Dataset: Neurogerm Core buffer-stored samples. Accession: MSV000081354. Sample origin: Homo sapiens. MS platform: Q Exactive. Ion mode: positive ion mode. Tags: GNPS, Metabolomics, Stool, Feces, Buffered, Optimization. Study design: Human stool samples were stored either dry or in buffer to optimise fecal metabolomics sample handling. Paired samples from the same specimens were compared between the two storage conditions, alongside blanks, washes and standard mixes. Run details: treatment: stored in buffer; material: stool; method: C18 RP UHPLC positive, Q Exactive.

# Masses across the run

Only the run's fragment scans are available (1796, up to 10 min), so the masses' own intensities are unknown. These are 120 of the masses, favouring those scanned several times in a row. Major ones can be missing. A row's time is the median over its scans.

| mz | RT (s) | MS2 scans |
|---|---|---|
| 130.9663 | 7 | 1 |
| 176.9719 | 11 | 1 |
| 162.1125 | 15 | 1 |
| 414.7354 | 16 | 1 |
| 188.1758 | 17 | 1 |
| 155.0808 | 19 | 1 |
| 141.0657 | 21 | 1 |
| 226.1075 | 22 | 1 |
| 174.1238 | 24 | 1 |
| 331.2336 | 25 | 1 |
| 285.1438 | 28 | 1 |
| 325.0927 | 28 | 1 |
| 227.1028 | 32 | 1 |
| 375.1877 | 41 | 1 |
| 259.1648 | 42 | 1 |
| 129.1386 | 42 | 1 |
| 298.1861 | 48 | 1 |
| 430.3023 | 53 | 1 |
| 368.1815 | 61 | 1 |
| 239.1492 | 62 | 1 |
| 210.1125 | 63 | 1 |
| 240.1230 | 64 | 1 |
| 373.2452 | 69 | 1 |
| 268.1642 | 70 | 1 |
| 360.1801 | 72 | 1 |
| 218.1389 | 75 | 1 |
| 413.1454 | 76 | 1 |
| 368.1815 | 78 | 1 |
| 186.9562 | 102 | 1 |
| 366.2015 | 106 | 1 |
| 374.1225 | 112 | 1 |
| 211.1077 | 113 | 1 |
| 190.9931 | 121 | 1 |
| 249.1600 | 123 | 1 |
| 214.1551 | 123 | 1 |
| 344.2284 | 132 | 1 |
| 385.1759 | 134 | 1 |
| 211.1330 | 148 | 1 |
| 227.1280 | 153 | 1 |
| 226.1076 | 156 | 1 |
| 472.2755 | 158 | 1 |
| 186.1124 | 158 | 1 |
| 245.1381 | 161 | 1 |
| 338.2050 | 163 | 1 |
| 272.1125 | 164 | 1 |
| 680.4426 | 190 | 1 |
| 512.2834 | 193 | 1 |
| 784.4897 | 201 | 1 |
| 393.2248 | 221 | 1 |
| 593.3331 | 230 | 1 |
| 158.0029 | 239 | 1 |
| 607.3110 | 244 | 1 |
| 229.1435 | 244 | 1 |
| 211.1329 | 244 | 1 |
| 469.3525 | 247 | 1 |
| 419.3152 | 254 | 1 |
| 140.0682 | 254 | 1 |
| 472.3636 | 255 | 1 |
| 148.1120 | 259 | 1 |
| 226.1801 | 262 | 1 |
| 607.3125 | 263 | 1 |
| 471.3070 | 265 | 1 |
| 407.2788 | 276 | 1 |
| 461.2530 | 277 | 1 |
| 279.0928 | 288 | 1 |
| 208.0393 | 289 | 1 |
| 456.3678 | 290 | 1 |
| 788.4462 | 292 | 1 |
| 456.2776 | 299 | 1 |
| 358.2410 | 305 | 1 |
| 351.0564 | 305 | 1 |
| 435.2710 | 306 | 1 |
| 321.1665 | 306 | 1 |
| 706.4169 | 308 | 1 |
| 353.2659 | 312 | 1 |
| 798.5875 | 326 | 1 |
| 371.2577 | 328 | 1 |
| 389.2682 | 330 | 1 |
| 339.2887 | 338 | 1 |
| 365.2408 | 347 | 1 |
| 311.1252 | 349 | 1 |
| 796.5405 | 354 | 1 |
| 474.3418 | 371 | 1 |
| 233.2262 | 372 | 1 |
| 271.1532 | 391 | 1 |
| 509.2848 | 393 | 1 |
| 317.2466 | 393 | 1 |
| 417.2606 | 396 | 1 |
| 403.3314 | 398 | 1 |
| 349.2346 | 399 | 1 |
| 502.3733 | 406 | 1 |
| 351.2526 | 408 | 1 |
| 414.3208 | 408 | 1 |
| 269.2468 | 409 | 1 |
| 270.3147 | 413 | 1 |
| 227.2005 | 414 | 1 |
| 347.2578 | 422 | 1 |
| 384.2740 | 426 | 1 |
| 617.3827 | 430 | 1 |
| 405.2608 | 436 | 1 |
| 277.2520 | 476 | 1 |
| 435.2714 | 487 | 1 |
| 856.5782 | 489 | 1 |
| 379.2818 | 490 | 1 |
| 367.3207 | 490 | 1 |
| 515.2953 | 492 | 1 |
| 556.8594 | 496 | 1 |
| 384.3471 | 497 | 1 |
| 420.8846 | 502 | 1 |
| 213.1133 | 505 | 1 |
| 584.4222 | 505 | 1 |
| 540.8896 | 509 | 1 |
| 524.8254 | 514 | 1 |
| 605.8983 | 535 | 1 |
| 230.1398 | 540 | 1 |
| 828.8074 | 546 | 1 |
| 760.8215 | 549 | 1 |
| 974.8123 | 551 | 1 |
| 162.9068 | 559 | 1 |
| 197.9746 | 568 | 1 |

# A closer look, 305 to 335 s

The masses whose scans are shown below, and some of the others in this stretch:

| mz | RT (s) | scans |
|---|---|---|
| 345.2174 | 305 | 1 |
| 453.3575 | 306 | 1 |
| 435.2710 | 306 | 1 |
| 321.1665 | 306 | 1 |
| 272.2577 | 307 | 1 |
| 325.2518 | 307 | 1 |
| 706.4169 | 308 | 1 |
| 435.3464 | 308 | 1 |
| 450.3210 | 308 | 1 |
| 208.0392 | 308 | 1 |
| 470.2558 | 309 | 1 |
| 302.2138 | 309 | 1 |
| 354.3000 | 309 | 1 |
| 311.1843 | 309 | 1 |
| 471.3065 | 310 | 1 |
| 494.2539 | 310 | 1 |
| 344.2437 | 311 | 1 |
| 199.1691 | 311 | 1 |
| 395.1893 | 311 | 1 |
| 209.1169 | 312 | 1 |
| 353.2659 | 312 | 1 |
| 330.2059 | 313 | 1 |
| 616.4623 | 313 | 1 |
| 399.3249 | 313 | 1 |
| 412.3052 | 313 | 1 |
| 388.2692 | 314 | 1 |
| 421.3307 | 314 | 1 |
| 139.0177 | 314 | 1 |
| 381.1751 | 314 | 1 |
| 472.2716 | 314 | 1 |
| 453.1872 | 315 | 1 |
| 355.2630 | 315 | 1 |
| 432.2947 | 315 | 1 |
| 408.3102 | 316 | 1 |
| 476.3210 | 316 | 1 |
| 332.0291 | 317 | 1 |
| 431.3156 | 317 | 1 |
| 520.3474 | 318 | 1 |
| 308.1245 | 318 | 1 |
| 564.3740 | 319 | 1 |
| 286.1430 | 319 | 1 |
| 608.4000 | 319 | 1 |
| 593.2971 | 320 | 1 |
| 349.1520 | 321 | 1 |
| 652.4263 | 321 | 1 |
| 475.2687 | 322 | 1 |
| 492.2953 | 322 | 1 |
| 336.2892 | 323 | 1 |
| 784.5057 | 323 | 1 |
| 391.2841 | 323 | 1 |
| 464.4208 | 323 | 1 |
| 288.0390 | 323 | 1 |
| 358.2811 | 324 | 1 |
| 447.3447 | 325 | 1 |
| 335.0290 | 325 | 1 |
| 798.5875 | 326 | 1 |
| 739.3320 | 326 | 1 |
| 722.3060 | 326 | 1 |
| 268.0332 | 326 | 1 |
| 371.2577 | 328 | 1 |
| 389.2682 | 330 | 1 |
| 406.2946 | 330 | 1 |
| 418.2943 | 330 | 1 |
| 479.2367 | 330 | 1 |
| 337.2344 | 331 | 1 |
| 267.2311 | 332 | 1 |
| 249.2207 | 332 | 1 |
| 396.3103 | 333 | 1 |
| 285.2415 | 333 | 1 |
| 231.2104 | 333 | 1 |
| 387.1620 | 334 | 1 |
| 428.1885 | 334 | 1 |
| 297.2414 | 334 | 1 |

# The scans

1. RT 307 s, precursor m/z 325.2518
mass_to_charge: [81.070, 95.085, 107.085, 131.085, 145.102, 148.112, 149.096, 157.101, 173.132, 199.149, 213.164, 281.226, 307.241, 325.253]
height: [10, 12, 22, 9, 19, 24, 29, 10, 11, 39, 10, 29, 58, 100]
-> Ion formula probably C23H33O+. (p = 0.80).
Annotated peaks: m/z 81.070 C6H9+; m/z 95.085 C7H11+; m/z 107.085 C8H11+; m/z 131.085 C10H11+ (loss of C13H22O); m/z 145.102 C11H13+ (loss of C12H20O); m/z 149.096 C10H13O+ (loss of C13H20); m/z 157.101 C12H13+ (loss of C11H20O); m/z 173.132 C13H17+ (loss of C10H16O); m/z 199.149 C15H19+ (loss of C8H14O); m/z 213.164 C16H21+ (loss of C7H12O); m/z 281.226 C21H29+ (loss of C2H4O); m/z 307.241 C23H31+ (loss of H2O); m/z 325.253 C23H33O+ precursor

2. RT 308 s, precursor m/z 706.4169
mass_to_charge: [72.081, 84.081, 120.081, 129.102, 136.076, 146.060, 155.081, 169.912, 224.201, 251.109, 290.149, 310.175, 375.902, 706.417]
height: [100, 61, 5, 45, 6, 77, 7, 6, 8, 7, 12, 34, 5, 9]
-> Small ions: 136.076 C8H10NO+, 120.081 C8H10N+, 84.081 C5H10N+, 72.081 C4H10N+.

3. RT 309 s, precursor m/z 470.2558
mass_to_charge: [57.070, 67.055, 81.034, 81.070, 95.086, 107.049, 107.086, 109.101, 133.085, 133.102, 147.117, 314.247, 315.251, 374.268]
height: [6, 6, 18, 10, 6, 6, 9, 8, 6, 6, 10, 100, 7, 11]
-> Small ions: 147.117 C11H15+, 133.102 C10H13+, 109.101 C8H13+, 107.086 C8H11+, 95.086 C7H11+, 81.070 C6H9+, 81.034 C5H5O+, 67.055 C5H7+, 57.070 C4H9+. Tentative formulas, best first: C24H40NO6S+ 0.30.

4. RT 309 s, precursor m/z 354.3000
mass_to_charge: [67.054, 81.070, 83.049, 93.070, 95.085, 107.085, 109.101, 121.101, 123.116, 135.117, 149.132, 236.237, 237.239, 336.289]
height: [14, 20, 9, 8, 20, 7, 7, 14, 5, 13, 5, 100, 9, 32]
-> Likely formula C21H39NO3 ([M+H]+, ion C21H40NO3+). (p = 0.90).
Annotated peaks: m/z 67.054 C5H7+; m/z 81.070 C6H9+; m/z 83.049 C5H7O+; m/z 93.070 C7H9+; m/z 95.085 C7H11+; m/z 107.085 C8H11+; m/z 109.101 C8H13+; m/z 121.101 C9H13+; m/z 123.116 C9H15+; m/z 135.117 C10H15+; m/z 149.132 C11H17+; m/z 236.237 C16H30N+ (loss of C5H10O3); m/z 336.289 C21H38NO2+ (loss of H2O)

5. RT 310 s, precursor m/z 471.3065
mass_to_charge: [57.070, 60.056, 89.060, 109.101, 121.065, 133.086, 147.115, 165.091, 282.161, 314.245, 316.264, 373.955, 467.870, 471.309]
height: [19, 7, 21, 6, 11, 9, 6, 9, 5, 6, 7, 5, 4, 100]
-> Small ions: 133.086 C6H13O3+, 109.101 C8H13+, 89.060 C4H9O2+, 57.070 C4H9+. Tentative formulas, best first: C24H43N2O7+ 0.28.

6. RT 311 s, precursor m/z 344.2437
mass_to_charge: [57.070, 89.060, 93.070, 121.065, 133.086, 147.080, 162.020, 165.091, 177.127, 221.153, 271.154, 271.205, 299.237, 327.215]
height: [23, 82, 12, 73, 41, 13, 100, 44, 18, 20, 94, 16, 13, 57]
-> Ion formula C18H34NO5+; adduct and structure open. (p = 1.00).
Annotated peaks: m/z 57.070 C4H9+; m/z 93.070 C7H9+; m/z 121.065 C8H9O+; m/z 147.080 C10H11O+; m/z 165.091 C10H13O2+; m/z 177.127 C12H17O+; m/z 271.154 C14H23O5+ (loss of C4H11N); m/z 327.215 C18H31O5+ (loss of NH3)

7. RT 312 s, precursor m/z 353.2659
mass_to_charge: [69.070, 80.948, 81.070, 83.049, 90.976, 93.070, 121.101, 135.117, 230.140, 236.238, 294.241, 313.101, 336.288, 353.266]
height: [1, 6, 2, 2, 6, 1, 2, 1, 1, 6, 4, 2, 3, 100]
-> Small ions: 135.117 C10H15+, 121.101 C9H13+, 93.070 C7H9+, 81.070 C6H9+, 69.070 C5H9+.

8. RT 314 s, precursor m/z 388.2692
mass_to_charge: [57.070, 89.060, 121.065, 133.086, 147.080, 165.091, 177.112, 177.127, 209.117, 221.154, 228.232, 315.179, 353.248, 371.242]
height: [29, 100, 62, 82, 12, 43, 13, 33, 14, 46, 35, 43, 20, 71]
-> Ion formula C20H38NO6+; adduct and structure open. (p = 1.00).
Annotated peaks: m/z 57.070 C4H9+; m/z 89.060 C4H9O2+; m/z 121.065 C8H9O+; m/z 133.086 C6H13O3+; m/z 147.080 C10H11O+; m/z 165.091 C10H13O2+; m/z 177.112 C8H17O4+; m/z 177.127 C12H17O+; m/z 209.117 C12H17O3+; m/z 228.232 C14H30NO+ (loss of C6H8O5); m/z 315.179 C16H27O6+ (loss of C4H11N); m/z 371.242 C20H35O6+ (loss of NH3)

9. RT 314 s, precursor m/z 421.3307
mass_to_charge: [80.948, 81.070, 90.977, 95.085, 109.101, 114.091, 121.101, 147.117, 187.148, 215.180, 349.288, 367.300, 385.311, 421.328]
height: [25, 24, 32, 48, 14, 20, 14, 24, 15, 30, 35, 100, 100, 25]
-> Ion formula C26H45O4+; adduct and structure open. (p = 1.00). Class: Steroids and steroid derivatives.
Annotated peaks: m/z 81.070 C6H9+; m/z 95.085 C7H11+; m/z 109.101 C8H13+; m/z 121.101 C9H13+; m/z 147.117 C11H15+; m/z 187.148 C14H19+; m/z 215.180 C16H23+; m/z 349.288 C26H37+; m/z 367.300 C26H39O+ (loss of 3 H2O); m/z 385.311 C26H41O2+ (loss of 2 H2O); m/z 421.328 C26H45O4+ precursor

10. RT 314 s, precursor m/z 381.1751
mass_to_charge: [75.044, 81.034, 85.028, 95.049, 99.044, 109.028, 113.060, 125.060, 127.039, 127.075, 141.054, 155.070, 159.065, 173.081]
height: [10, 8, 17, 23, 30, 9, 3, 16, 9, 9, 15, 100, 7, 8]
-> Ion formula C16H29O10+; adduct and structure open. (p = 0.98).
Annotated peaks: m/z 75.044 C3H7O2+; m/z 81.034 C5H5O+; m/z 85.028 C4H5O2+; m/z 95.049 C6H7O+; m/z 99.044 C5H7O2+; m/z 109.028 C6H5O2+; m/z 125.060 C7H9O2+; m/z 127.039 C6H7O3+; m/z 127.075 C7H11O2+; m/z 141.054 C7H9O3+; m/z 155.070 C8H11O3+; m/z 159.065 C7H11O4+; m/z 173.081 C8H13O4+

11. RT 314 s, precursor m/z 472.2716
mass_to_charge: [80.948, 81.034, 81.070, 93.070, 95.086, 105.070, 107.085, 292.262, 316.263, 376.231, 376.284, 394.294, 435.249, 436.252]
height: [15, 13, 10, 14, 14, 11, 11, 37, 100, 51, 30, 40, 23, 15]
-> Ion formula probably C24H42NO6S+. (p = 0.53).
Annotated peaks: m/z 81.034 C5H5O+; m/z 81.070 C6H9+; m/z 93.070 C7H9+; m/z 95.086 C7H11+; m/z 105.070 C8H9+; m/z 107.085 C8H11+; m/z 292.262 C19H34NO+ (loss of C5H8O5S); m/z 316.263 C21H34NO+ (loss of C3H8O5S); m/z 376.231 C22H34NO2S+; m/z 376.284 C23H38NO3+ (loss of CH4O3S); m/z 394.294 C23H40NO4+ (loss of CH2O2S); m/z 436.252 C24H38NO4S+ (loss of 2 H2O)

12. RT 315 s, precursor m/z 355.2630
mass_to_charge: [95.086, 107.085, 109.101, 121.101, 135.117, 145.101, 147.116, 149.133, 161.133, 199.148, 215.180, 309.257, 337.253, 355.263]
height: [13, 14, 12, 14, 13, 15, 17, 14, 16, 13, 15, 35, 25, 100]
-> Ion formula C24H35O2+; adduct and structure open. (p = 1.00). Class: Steroids and steroid derivatives.
Annotated peaks: m/z 95.086 C7H11+; m/z 107.085 C8H11+; m/z 109.101 C8H13+; m/z 121.101 C9H13+; m/z 135.117 C10H15+; m/z 145.101 C11H13+; m/z 147.116 C11H15+; m/z 149.133 C11H17+; m/z 161.133 C12H17+ (loss of C12H18O2); m/z 199.148 C15H19+ (loss of C9H16O2); m/z 215.180 C16H23+ (loss of C8H12O2); m/z 309.257 C23H33+ (loss of CH2O2); m/z 337.253 C24H33O+ (loss of H2O); m/z 355.263 C24H35O2+ precursor

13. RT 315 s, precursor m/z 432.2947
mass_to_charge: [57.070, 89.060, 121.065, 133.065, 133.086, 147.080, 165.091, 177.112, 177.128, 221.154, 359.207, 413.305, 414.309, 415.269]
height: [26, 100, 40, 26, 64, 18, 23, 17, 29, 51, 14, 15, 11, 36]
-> Likely formula C22H38O7 ([M+NH4]+, ion C22H42NO7+). (p = 0.98). Class: Benzene and substituted derivatives.
Annotated peaks: m/z 57.070 C4H9+; m/z 89.060 C4H9O2+; m/z 121.065 C8H9O+; m/z 133.065 C9H9O+; m/z 133.086 C6H13O3+; m/z 147.080 C10H11O+; m/z 165.091 C10H13O2+; m/z 177.112 C8H17O4+; m/z 177.128 C12H17O+; m/z 221.154 C14H21O2+; m/z 359.207 C18H31O7+ (loss of C4H11N); m/z 415.269 C22H39O7+ (loss of NH3)
Chance of each structure for C22H38O7 [M+NH4]+: CC(C)(C)c1ccc(OCCOCCOCCOCCOCCOCCO)cc1 (in silico): 0.20; none of these: 0.80

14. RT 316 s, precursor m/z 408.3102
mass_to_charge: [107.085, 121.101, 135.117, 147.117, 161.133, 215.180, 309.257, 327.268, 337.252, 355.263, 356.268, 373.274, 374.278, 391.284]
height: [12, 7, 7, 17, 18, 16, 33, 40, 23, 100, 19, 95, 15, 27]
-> Tentatively 12-Ketolithocholic acid, CC(CCC(=O)O)C1CCC2C3CCC4CC(O)CCC4(C)C3CC(=O)C12C (C24H38O4, [M+NH4]+). (p = 0.55). Class: Steroids and steroid derivatives.
Annotated peaks: m/z 107.085 C8H11+; m/z 121.101 C9H13+; m/z 135.117 C10H15+; m/z 147.117 C11H15+; m/z 161.133 C12H17+; m/z 215.180 C16H23+ (loss of C8H19NO4); m/z 309.257 C23H33+; m/z 327.268 C23H35O+; m/z 337.252 C24H33O+; m/z 355.263 C24H35O2+ (loss of 2 H2O + NH3); m/z 373.274 C24H37O3+ (loss of H2O + NH3); m/z 391.284 C24H39O4+ (loss of NH3)
Chance of each structure for C24H38O4 [M+NH4]+: 12-Ketolithocholic acid, CC(CCC(=O)O)C1CCC2C3CCC4CC(O)CCC4(C)C3CC(=O)C12C: 0.55; 7beta-Hydroxy-12-oxo-5beta-cholan-24-oic Acid, CC(CCC(=O)O)C1CCC2C3C(O)CC4CCCCC4(C)C3CC(=O)C12C: 0.07; 3a,7k-chenodeoxy-cholic-acid, CC(CCC(=O)O)C1CCC2C3C(=O)CC4CC(O)CCC4(C)C3CCC12C: 0.06; none of these: 0.32

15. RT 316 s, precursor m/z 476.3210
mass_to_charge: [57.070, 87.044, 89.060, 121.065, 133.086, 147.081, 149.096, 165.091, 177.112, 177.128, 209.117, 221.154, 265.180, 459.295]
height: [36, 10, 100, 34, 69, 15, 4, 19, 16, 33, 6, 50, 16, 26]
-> Likely formula C24H42O8 ([M+NH4]+, ion C24H46NO8+). (p = 0.98).
Annotated peaks: m/z 57.070 C4H9+; m/z 87.044 C4H7O2+; m/z 89.060 C4H9O2+; m/z 121.065 C8H9O+; m/z 133.086 C6H13O3+; m/z 147.081 C10H11O+; m/z 149.096 C10H13O+; m/z 165.091 C10H13O2+; m/z 177.112 C8H17O4+; m/z 177.128 C12H17O+; m/z 209.117 C12H17O3+; m/z 221.154 C14H21O2+; m/z 459.295 C24H43O8+ (loss of NH3)
Chance of each structure for C24H42O8 [M+NH4]+: CC(C)(C)c1ccc(OCCOCCOCCOCCOCCOCCOCCO)cc1 (in silico): 0.12; CCC(C)c1ccc(OCCOCCOCCOCCOCCOCCOCCO)cc1 (in silico): 0.03; none of these: 0.85

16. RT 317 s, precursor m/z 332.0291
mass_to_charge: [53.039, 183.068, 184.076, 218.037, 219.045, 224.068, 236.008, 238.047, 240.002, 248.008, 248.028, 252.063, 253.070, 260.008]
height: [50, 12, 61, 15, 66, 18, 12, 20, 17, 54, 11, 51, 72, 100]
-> Precursor loses HPO3 to 252.063. Small ions: 53.039 C4H5+. Tentative formulas, best first: C12H15ClN3O2S2+ 0.12. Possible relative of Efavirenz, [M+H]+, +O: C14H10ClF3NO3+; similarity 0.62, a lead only.

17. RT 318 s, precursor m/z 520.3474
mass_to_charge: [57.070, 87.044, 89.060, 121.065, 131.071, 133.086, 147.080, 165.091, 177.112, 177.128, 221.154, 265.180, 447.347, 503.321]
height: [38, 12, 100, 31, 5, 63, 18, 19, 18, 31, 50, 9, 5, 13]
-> Likely formula C26H46O9 ([M+NH4]+, ion C26H50NO9+). (p = 0.99).
Annotated peaks: m/z 57.070 C4H9+; m/z 87.044 C4H7O2+; m/z 89.060 C4H9O2+; m/z 121.065 C8H9O+; m/z 131.071 C6H11O3+; m/z 133.086 C6H13O3+; m/z 147.080 C10H11O+; m/z 165.091 C10H13O2+; m/z 177.112 C8H17O4+; m/z 177.128 C12H17O+; m/z 221.154 C14H21O2+; m/z 265.180 C16H25O3+; m/z 503.321 C26H47O9+ (loss of NH3)

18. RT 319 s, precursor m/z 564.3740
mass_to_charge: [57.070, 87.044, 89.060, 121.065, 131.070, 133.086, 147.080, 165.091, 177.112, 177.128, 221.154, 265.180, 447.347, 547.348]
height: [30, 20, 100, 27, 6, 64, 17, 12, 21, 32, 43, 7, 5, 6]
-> Likely formula C28H50O10 ([M+NH4]+, ion C28H54NO10+). (p = 0.98). Class: Benzene and substituted derivatives.
Annotated peaks: m/z 57.070 C4H9+; m/z 87.044 C4H7O2+; m/z 89.060 C4H9O2+; m/z 121.065 C8H9O+; m/z 131.070 C6H11O3+; m/z 133.086 C6H13O3+; m/z 147.080 C10H11O+; m/z 165.091 C10H13O2+; m/z 177.112 C8H17O4+; m/z 177.128 C12H17O+; m/z 221.154 C14H21O2+; m/z 265.180 C16H25O3+; m/z 547.348 C28H51O10+ (loss of NH3)
Chance of each structure for C28H50O10 [M+NH4]+: CC(C)(C)c1ccc(OCCOCCOCCOCCOCCOCCOCCOCCOCCO)cc1 (in silico): 0.14; none of these: 0.86

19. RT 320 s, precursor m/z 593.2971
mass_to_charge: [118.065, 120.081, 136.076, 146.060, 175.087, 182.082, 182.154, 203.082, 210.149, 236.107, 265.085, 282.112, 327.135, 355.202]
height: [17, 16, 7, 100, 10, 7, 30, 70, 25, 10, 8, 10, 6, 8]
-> Ion formula probably C32H41N4O7+. (p = 0.87).
Annotated peaks: m/z 118.065 C8H8N+; m/z 120.081 C8H10N+; m/z 136.076 C8H10NO+; m/z 146.060 C9H8NO+; m/z 175.087 C10H11N2O+; m/z 182.082 C9H12NO3+; m/z 182.154 C11H20NO+; m/z 203.082 C11H11N2O2+; m/z 210.149 C12H20NO2+; m/z 236.107 C16H14NO+; m/z 265.085 C17H13O3+; m/z 282.112 C17H16NO3+; m/z 327.135 C18H19N2O4+; m/z 355.202 C21H27N2O3+

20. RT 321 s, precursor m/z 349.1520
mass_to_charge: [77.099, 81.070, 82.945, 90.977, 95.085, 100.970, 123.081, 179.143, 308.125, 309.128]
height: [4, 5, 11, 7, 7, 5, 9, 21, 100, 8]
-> Small ions: 123.081 C8H11O+, 95.085 C7H11+, 81.070 C6H9+.

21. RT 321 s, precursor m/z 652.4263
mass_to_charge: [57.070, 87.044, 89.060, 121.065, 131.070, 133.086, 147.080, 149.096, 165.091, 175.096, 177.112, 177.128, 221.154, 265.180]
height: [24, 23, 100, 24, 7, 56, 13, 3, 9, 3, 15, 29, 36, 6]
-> Likely formula C32H58O12 ([M+NH4]+, ion C32H62NO12+). (p = 0.97). Class: Benzene and substituted derivatives.
Annotated peaks: m/z 57.070 C4H9+; m/z 87.044 C4H7O2+; m/z 89.060 C4H9O2+; m/z 121.065 C8H9O+; m/z 131.070 C6H11O3+; m/z 133.086 C6H13O3+; m/z 147.080 C10H11O+; m/z 165.091 C10H13O2+; m/z 177.112 C8H17O4+; m/z 177.128 C12H17O+; m/z 221.154 C14H21O2+; m/z 265.180 C16H25O3+
Chance of each structure for C32H58O12 [M+NH4]+: CC(C)(C)c1ccc(OCCOCCOCCOCCOCCOCCOCCOCCOCCOCCOCCO)cc1 (in silico): 0.22; none of these: 0.78

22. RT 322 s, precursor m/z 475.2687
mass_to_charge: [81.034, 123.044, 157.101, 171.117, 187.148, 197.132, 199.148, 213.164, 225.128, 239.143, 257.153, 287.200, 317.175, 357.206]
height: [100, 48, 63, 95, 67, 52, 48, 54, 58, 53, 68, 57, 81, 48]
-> Ion formula C27H39O7+; adduct and structure open. (p = 0.94).
Annotated peaks: m/z 81.034 C5H5O+; m/z 123.044 C7H7O2+; m/z 157.101 C12H13+; m/z 171.117 C13H15+; m/z 187.148 C14H19+; m/z 197.132 C15H17+; m/z 199.148 C15H19+; m/z 213.164 C16H21+; m/z 225.128 C16H17O+; m/z 239.143 C17H19O+; m/z 257.153 C17H21O2+; m/z 287.200 C19H27O2+ (loss of C8H12O5); m/z 317.175 C19H25O4+ (loss of C8H14O3); m/z 357.206 C22H29O4+ (loss of C5H10O3)

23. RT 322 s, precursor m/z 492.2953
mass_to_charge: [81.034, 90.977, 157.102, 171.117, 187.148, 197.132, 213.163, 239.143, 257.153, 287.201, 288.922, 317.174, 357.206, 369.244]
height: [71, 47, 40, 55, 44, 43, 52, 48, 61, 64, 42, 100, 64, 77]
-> Ion formula probably C27H42NO7+. (p = 0.80).
Annotated peaks: m/z 81.034 C5H5O+; m/z 157.102 C12H13+; m/z 171.117 C13H15+; m/z 187.148 C14H19+; m/z 197.132 C15H17+; m/z 213.163 C16H21+; m/z 239.143 C17H19O+; m/z 257.153 C17H21O2+; m/z 287.201 C19H27O2+; m/z 317.174 C19H25O4+ (loss of C8H17NO3); m/z 357.206 C22H29O4+ (loss of C5H13NO3); m/z 369.244 C24H33O3+ (loss of C3H9NO4)

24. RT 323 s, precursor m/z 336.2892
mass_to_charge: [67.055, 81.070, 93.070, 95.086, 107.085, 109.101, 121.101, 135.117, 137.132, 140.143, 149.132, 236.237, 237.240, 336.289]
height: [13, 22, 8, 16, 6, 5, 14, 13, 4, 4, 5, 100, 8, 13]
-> Ion formula C21H38NO2+; adduct and structure open. (p = 0.99).
Annotated peaks: m/z 67.055 C5H7+; m/z 81.070 C6H9+; m/z 93.070 C7H9+; m/z 95.086 C7H11+; m/z 107.085 C8H11+; m/z 109.101 C8H13+; m/z 121.101 C9H13+; m/z 135.117 C10H15+; m/z 137.132 C10H17+ (loss of C11H21NO2); m/z 140.143 C9H18N+ (loss of C12H20O2); m/z 149.132 C11H17+ (loss of C10H21NO2); m/z 236.237 C16H30N+ (loss of C5H8O2); m/z 336.289 C21H38NO2+ precursor

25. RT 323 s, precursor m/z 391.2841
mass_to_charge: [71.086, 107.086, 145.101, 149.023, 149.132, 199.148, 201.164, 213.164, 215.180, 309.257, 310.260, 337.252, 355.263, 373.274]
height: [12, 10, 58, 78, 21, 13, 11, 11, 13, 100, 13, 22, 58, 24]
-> Neutral formula C24H38O4 ([M+H]+); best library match 12-Ketolithocholic acid, SMILES CC(CCC(=O)O)C1CCC2C3CCC4CC(O)CCC4(C)C3CC(=O)C12C. Class: Steroids and steroid derivatives.
Annotated peaks: m/z 107.086 C8H11+; m/z 145.101 C11H13+; m/z 149.132 C11H17+; m/z 199.148 C15H19+ (loss of C9H20O4); m/z 201.164 C15H21+ (loss of C9H18O4); m/z 213.164 C16H21+ (loss of C8H18O4); m/z 215.180 C16H23+ (loss of C8H16O4); m/z 309.257 C23H33+; m/z 337.252 C24H33O+ (loss of 3 H2O); m/z 355.263 C24H35O2+ (loss of 2 H2O); m/z 373.274 C24H37O3+ (loss of H2O)

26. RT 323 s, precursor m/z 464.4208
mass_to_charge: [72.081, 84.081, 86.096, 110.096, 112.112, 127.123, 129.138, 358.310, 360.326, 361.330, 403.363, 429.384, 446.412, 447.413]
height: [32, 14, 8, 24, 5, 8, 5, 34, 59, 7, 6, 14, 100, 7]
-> Level 4: C28H53N3O2 | [M+H]+.
Annotated peaks: m/z 72.081 C4H10N+; m/z 84.081 C5H10N+; m/z 86.096 C5H12N+; m/z 110.096 C7H12N+; m/z 112.112 C7H14N+; m/z 127.123 C7H15N2+; m/z 129.138 C7H17N2+; m/z 360.326 C24H42NO+ (loss of C4H12N2O); m/z 429.384 C28H49N2O+ (loss of H2O + NH3); m/z 446.412 C28H52N3O+ (loss of H2O)

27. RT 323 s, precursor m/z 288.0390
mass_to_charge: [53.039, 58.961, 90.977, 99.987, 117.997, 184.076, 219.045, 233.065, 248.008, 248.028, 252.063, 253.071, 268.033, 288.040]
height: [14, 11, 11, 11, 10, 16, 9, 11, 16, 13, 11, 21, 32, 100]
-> Precursor loses HF to 268.033, HCl to 252.063. Small ions: 53.039 C4H5+. Tentative formulas, best first: C13H10ClF3NO+ 0.30.

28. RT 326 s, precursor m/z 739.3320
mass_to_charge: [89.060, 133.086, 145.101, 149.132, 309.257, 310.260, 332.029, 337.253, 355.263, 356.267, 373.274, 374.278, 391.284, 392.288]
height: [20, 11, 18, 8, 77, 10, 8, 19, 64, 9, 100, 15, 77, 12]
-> Small ions: 149.132 C11H17+, 145.101 C11H13+, 89.060 C4H9O2+.

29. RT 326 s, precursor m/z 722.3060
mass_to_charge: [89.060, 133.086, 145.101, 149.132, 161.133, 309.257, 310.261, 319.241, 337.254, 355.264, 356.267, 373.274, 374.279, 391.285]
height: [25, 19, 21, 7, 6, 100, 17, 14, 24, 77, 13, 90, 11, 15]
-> Small ions: 161.133 C12H17+, 149.132 C11H17+, 145.101 C11H13+, 133.086 C6H13O3+, 89.060 C4H9O2+.

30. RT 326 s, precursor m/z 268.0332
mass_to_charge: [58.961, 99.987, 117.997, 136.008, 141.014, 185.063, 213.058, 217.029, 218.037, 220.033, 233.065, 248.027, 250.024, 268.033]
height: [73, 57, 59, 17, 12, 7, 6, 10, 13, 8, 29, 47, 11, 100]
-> Precursor loses H2O to 250.024, HF to 248.027.

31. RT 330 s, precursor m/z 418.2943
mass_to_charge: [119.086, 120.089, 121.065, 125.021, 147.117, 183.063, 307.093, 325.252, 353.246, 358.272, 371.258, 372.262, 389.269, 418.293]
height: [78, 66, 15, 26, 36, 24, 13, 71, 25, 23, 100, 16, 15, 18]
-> Ion formula probably C25H40NO4+. (p = 0.59).
Annotated peaks: m/z 119.086 C9H11+; m/z 121.065 C8H9O+; m/z 147.117 C11H15+; m/z 325.252 C23H33O+ (loss of C2H7NO3); m/z 353.246 C24H33O2+; m/z 371.258 C24H35O3+ (loss of CH5NO); m/z 389.269 C24H37O4+ (loss of CH3N); m/z 418.293 C25H40NO4+ precursor

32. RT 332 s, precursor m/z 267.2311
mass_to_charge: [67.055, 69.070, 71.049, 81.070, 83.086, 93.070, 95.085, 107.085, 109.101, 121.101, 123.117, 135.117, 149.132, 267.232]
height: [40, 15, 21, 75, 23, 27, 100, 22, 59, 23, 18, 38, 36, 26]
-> Ion formula C17H31O2+; adduct and structure open. (p = 1.00).
Annotated peaks: m/z 67.055 C5H7+; m/z 69.070 C5H9+ (loss of C12H22O2); m/z 71.049 C4H7O+ (loss of C13H24O); m/z 81.070 C6H9+ (loss of C11H22O2); m/z 83.086 C6H11+ (loss of C11H20O2); m/z 93.070 C7H9+ (loss of C10H22O2); m/z 95.085 C7H11+ (loss of C10H20O2); m/z 107.085 C8H11+ (loss of C9H20O2); m/z 109.101 C8H13+ (loss of C9H18O2); m/z 121.101 C9H13+ (loss of C8H18O2); m/z 123.117 C9H15+ (loss of C8H16O2); m/z 135.117 C10H15+ (loss of C7H16O2); m/z 149.132 C11H17+ (loss of C6H14O2); m/z 267.232 C17H31O2+ precursor

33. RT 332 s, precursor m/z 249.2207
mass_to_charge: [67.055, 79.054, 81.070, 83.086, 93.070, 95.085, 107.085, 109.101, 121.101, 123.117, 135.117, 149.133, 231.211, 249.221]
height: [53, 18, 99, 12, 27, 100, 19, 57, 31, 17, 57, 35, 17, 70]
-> Ion formula C17H29O+; adduct and structure open. (p = 1.00).
Annotated peaks: m/z 67.055 C5H7+ (loss of C12H22O); m/z 79.054 C6H7+ (loss of C11H22O); m/z 81.070 C6H9+ (loss of C11H20O); m/z 83.086 C6H11+ (loss of C11H18O); m/z 93.070 C7H9+ (loss of C10H20O); m/z 95.085 C7H11+ (loss of C10H18O); m/z 107.085 C8H11+ (loss of C9H18O); m/z 109.101 C8H13+ (loss of C9H16O); m/z 121.101 C9H13+ (loss of C8H16O); m/z 123.117 C9H15+ (loss of C8H14O); m/z 135.117 C10H15+ (loss of C7H14O); m/z 149.133 C11H17+ (loss of C6H12O); m/z 231.211 C17H27+ (loss of H2O); m/z 249.221 C17H29O+ precursor

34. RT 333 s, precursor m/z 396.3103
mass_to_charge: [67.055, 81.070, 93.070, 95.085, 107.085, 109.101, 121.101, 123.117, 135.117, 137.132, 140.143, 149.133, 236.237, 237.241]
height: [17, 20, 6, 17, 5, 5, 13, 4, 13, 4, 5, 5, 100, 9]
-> Ion formula C23H42NO4+; adduct and structure open. (p = 0.94). Class: Fatty Acyls.
Annotated peaks: m/z 67.055 C5H7+; m/z 81.070 C6H9+; m/z 93.070 C7H9+; m/z 95.085 C7H11+; m/z 107.085 C8H11+; m/z 109.101 C8H13+; m/z 121.101 C9H13+; m/z 123.117 C9H15+; m/z 135.117 C10H15+; m/z 137.132 C10H17+; m/z 140.143 C9H18N+; m/z 149.133 C11H17+; m/z 236.237 C16H30N+ (loss of C7H12O4)

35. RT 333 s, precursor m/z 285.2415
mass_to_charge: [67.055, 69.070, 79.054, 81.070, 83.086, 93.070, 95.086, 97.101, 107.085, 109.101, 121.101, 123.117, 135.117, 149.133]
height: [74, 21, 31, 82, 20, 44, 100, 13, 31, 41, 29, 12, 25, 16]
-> Ion formula C17H33O3+; adduct and structure open. (p = 0.99).
Annotated peaks: m/z 67.055 C5H7+; m/z 69.070 C5H9+; m/z 79.054 C6H7+; m/z 81.070 C6H9+; m/z 83.086 C6H11+; m/z 93.070 C7H9+; m/z 95.086 C7H11+ (loss of C10H22O3); m/z 97.101 C7H13+ (loss of C10H20O3); m/z 107.085 C8H11+; m/z 109.101 C8H13+ (loss of C9H20O3); m/z 121.101 C9H13+; m/z 123.117 C9H15+ (loss of C8H18O3); m/z 135.117 C10H15+; m/z 149.133 C11H17+

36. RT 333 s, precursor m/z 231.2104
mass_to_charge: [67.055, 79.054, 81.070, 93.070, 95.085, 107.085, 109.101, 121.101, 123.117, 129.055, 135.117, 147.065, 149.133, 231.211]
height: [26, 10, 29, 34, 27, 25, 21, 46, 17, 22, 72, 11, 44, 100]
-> Ion formula C17H27+; adduct and structure open. (p = 1.00).
Annotated peaks: m/z 67.055 C5H7+ (loss of C12H20); m/z 79.054 C6H7+ (loss of C11H20); m/z 81.070 C6H9+ (loss of C11H18); m/z 93.070 C7H9+ (loss of C10H18); m/z 95.085 C7H11+ (loss of C10H16); m/z 107.085 C8H11+ (loss of C9H16); m/z 109.101 C8H13+ (loss of C9H14); m/z 121.101 C9H13+ (loss of C8H14); m/z 123.117 C9H15+ (loss of C8H12); m/z 135.117 C10H15+ (loss of C7H12); m/z 149.133 C11H17+ (loss of C6H10); m/z 231.211 C17H27+ precursor
Chance of each structure for C17H28O [M+H-H2O]+: OC1(C2CCC3CCCCC3C2)C2CCCCC21: 0.11; 8-(cyclohepten-1-yl)spiro[4.5]decan-8-ol, OC1(C2=CCCCCC2)CCC2(CCCC2)CC1: 0.05; di(cycloocten-1-yl)methanol, OC(C1=CCCCCCC1)C1=CCCCCCC1: 0.04; none of these: 0.80

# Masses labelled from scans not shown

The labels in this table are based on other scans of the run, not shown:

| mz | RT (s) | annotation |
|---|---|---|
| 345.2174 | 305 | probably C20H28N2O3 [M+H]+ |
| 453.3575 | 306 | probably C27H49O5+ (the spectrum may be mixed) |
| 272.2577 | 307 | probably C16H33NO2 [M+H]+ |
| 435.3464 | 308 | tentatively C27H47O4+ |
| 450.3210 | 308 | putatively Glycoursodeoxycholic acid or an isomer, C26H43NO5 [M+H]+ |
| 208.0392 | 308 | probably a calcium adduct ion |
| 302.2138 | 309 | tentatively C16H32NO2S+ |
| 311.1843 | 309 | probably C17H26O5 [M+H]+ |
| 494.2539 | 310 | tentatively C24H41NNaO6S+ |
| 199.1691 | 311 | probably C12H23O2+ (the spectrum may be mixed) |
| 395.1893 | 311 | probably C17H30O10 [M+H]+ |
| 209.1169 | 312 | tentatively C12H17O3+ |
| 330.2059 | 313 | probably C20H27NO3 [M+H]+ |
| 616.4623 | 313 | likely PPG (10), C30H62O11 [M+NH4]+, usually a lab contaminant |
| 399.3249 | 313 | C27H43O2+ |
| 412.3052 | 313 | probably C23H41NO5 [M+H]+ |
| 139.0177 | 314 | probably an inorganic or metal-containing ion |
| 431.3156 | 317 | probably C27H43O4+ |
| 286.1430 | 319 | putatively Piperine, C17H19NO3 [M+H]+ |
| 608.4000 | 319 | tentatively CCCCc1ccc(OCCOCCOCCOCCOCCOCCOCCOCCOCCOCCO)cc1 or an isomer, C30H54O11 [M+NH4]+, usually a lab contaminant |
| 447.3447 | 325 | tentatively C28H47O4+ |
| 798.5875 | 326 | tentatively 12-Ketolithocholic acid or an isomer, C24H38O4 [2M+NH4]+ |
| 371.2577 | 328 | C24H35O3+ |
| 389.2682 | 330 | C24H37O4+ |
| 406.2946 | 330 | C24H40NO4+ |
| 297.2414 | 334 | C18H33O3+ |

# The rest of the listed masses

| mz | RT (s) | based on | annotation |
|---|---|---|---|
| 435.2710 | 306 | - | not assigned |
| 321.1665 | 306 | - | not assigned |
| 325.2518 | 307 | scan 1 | tentatively C23H33O+ |
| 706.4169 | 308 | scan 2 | not assigned |
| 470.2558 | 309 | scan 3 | not assigned |
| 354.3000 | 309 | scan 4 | probably C21H39NO3 [M+H]+ |
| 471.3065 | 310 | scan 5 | not assigned |
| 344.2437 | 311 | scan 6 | C18H34NO5+, in a PEG-type series, so probably a contaminant |
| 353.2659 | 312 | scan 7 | not assigned |
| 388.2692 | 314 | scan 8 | C20H38NO6+, in a PEG-type series, so probably a contaminant |
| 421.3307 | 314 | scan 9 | C26H45O4+ |
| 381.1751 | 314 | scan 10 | C16H29O10+ |
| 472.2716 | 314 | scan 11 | tentatively C24H42NO6S+ |
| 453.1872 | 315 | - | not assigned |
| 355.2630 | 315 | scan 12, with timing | probably [M+H-2H2O]+ of the molecule that gives 408.3102 (tentatively 12-Ketolithocholic acid) |
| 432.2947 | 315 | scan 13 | probably C22H38O7 [M+NH4]+, in a PEG-type series, so probably a contaminant |
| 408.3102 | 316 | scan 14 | tentatively 12-Ketolithocholic acid, C24H38O4 [M+NH4]+ |
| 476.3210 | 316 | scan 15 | probably C24H42O8 [M+NH4]+, in a PEG-type series, so probably a contaminant |
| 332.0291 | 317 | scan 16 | not assigned |
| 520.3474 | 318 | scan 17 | probably C26H46O9 [M+NH4]+, in a PEG-type series, so probably a contaminant |
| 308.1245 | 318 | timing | probably [M+Na]+ of the molecule that gives 286.1430 (putatively Piperine) |
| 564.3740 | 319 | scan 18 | probably C28H50O10 [M+NH4]+, in a PEG-type series, so probably a contaminant |
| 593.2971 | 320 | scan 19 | tentatively C32H41N4O7+ |
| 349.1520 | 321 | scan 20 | not assigned |
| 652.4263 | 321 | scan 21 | probably C32H58O12 [M+NH4]+, in a PEG-type series, so probably a contaminant |
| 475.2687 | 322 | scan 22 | C27H39O7+ |
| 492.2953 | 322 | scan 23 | tentatively C27H42NO7+ |
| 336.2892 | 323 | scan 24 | C21H38NO2+ |
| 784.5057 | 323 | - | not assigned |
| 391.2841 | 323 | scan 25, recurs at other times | putatively 12-Ketolithocholic acid, C24H38O4 [M+H]+ (perhaps background, or a peak's tail) |
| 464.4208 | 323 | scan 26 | probably C28H53N3O2 [M+H]+ |
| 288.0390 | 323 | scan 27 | not assigned |
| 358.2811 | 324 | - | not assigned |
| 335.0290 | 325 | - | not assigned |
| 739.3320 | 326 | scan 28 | not assigned |
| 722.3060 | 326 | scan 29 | not assigned |
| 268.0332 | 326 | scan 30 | not assigned |
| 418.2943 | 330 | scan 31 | tentatively C25H40NO4+ |
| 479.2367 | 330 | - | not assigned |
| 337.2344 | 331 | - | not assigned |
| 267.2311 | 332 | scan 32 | C17H31O2+ |
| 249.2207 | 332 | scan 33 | C17H29O+ |
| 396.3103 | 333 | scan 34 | C23H42NO4+ |
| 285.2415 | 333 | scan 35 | C17H33O3+ |
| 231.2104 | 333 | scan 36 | C17H27+ |
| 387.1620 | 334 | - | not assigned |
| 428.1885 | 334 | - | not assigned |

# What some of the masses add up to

- At 316 s, 2 masses probably come from one molecule, tentatively 12-Ketolithocholic acid (C24H38O4): 408.3102 [M+NH4]+ and 355.2630 [M+H-2H2O]+.
- At 319 s, 2 masses probably come from one molecule, putatively Piperine (C17H19NO3): 286.1430 [M+H]+ and 308.1245 [M+Na]+.